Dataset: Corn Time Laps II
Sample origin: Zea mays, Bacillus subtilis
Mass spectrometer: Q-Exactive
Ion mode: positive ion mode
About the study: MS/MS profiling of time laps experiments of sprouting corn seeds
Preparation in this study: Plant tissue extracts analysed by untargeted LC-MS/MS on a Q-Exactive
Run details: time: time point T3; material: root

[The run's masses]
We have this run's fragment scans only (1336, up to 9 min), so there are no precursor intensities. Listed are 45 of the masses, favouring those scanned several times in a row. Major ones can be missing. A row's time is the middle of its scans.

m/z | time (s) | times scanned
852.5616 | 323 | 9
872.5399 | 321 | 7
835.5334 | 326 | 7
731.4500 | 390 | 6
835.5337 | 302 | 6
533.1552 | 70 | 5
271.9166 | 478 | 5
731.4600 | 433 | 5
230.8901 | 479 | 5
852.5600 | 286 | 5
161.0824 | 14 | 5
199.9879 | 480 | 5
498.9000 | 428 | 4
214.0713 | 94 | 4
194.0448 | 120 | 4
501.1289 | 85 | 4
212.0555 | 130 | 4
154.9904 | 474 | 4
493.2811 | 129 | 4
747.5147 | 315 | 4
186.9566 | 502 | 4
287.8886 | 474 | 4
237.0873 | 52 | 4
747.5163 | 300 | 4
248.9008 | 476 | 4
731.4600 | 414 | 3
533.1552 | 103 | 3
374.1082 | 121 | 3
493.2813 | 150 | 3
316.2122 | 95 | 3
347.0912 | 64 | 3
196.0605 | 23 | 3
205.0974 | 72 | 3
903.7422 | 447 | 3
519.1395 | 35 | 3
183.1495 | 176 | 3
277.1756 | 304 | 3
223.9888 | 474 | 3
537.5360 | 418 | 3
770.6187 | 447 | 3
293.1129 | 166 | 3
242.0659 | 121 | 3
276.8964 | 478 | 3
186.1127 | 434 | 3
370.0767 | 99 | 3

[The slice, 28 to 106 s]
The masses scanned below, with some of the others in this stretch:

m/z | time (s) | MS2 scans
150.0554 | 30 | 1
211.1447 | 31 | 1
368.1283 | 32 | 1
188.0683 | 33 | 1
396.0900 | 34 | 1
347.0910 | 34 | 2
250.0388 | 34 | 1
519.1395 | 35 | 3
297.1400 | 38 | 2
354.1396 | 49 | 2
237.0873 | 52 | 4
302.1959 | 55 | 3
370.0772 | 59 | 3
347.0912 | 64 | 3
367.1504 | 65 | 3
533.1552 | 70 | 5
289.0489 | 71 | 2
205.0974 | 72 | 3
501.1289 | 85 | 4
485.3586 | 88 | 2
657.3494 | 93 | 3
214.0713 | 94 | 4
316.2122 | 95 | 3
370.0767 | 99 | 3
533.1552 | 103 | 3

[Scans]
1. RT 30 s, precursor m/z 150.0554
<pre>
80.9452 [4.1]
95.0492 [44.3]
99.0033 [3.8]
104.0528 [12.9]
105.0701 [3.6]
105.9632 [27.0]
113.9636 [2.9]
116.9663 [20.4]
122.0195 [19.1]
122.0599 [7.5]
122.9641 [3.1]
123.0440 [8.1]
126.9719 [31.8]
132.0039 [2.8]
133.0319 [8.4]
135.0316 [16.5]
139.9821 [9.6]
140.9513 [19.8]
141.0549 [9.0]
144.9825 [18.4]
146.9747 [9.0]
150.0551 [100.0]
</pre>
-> Best ion formula, uncertain: C8H8NO2+. Possibly formed in the source.

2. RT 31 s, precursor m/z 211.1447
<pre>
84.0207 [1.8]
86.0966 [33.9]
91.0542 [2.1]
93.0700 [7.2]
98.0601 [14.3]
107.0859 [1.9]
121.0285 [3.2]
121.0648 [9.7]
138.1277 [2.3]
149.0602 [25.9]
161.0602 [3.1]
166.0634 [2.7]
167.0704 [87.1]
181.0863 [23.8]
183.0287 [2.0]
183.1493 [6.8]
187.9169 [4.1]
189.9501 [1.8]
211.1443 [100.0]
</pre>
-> Composition C11H19N2O2+; not identified further.

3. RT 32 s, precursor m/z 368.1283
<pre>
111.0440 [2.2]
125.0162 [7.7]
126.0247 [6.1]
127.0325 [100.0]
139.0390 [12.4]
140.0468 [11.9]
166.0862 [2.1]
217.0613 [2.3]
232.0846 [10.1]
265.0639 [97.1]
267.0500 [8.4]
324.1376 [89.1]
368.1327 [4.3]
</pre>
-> Losses from the precursor: CO2 to 324.1376. Low-mass fragments fit 139.0390 C7H7O3+. Candidate ion formulas, none certain: C16H22N3O5S+ 0.21.

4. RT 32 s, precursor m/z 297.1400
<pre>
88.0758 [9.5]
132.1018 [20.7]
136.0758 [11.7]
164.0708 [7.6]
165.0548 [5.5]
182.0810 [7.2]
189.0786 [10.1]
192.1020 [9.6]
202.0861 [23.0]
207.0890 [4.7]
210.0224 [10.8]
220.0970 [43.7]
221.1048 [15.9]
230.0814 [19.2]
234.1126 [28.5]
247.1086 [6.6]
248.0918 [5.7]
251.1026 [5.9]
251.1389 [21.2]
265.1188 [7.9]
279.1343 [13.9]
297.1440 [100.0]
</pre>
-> Low-mass fragments fit 136.0758 C8H10NO+, 88.0758 C4H10NO+.

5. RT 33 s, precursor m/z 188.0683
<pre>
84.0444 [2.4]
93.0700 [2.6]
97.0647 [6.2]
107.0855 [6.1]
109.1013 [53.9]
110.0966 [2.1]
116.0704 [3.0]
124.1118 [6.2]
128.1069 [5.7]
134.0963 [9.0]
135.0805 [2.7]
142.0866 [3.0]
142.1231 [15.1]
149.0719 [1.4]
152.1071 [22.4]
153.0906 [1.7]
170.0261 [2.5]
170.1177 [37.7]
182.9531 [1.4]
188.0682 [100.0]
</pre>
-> Composition C9H11NNaO2+; not identified further. This ion alone may not settle the call.

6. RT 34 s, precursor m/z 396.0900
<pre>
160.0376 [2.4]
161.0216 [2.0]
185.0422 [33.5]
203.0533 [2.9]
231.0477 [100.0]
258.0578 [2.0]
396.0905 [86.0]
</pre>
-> Likely DIMBOA + O-Hex, COc1ccc2c(c1)OC(OC1OC(CO)C(O)C(O)C1O)C(=O)N2O or a close isomer (C15H19NO10, [M+Na]+). Likely class: Organooxygen compounds.
Assigned peaks: m/z 396.0905 C15H19NNaO10+ precursor | m/z 231.0477 C7H12NaO7+ | m/z 185.0422 C6H10NaO5+

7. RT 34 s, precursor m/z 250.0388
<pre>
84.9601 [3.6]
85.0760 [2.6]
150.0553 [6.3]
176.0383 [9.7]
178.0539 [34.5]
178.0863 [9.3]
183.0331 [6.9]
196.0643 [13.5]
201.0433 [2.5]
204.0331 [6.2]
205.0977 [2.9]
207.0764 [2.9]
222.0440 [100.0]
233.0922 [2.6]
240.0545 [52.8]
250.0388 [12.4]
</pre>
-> Reads as calcium adduct ion (CaC10H12NO4+).

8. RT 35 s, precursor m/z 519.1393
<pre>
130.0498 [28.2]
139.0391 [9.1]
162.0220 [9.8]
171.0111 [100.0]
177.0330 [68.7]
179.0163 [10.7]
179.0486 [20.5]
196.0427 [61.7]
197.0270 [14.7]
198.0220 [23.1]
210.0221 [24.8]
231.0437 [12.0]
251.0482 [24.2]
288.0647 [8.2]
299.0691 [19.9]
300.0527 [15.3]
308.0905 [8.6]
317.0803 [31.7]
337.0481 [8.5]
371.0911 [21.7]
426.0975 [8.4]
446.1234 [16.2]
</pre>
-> Ion C19H27N4O11S+, likely [M+H]+ of C19H26N4O11S; structure open.
Assigned peaks: m/z 446.1234 C17H24N3O9S+ (C2H3NO2 lost) | m/z 426.0975 C17H20N3O8S+ (C2H7NO3 lost) | m/z 371.0911 C15H19N2O7S+ | m/z 337.0481 C14H13N2O6S+ | m/z 317.0803 C12H17N2O6S+ | m/z 299.0691 C12H15N2O5S+ | m/z 251.0482 C11H11N2O3S+ | m/z 210.0221 C9H8NO3S+ | m/z 198.0220 C8H8NO3S+ | m/z 197.0270 C9H9O3S+ | m/z 196.0427 C9H10NO2S+ | m/z 179.0163 C9H7O2S+ | m/z 171.0111 C7H7O3S+ | m/z 162.0220 C5H8NO3S+ | m/z 139.0391 C7H7O3+ | m/z 130.0498 C5H8NO3+

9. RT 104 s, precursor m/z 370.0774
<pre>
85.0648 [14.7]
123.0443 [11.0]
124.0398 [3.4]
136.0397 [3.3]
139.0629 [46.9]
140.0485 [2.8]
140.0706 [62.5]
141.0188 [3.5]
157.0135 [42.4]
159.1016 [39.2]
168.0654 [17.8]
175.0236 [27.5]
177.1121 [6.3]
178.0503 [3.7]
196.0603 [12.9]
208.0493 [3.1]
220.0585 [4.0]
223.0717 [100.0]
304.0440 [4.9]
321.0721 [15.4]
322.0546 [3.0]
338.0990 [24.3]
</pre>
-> Best ion formula, uncertain: C15H16NO10+.
Assigned peaks: m/z 196.0603 C9H10NO4+ | m/z 175.0236 C6H7O6+ | m/z 168.0654 C8H10NO3+ | m/z 157.0135 C6H5O5+ | m/z 140.0706 C7H10NO2+ | m/z 139.0629 C7H9NO2+• | m/z 123.0443 C7H7O2+ | m/z 85.0648 C5H9O+

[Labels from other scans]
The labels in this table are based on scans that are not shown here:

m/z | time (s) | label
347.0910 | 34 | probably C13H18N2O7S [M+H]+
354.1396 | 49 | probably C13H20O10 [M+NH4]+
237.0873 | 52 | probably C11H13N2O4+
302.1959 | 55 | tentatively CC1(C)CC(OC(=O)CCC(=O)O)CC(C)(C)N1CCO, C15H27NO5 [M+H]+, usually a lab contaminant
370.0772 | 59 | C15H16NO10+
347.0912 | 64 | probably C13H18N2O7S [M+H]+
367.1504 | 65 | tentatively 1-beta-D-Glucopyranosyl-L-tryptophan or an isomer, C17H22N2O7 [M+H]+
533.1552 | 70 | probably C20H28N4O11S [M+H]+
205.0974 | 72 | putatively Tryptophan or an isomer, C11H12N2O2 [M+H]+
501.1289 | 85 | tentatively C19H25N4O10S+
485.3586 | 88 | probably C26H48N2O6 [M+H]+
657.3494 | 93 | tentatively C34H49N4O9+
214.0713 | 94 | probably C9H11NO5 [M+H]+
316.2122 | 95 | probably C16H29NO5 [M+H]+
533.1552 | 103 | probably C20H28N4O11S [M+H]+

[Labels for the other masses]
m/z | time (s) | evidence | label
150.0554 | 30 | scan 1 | tentatively C8H8NO2+
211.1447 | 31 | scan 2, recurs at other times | probably C11H19N2O2+ (perhaps background, or a peak's tail)
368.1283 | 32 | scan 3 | no label
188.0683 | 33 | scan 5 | probably C9H11NNaO2+
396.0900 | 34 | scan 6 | likely DIMBOA + O-Hex or an isomer, C15H19NO10 [M+Na]+
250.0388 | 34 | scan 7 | probably a calcium adduct ion
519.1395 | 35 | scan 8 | probably C19H26N4O11S [M+H]+
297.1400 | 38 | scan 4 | no label
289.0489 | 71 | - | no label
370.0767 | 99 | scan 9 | tentatively C15H16NO10+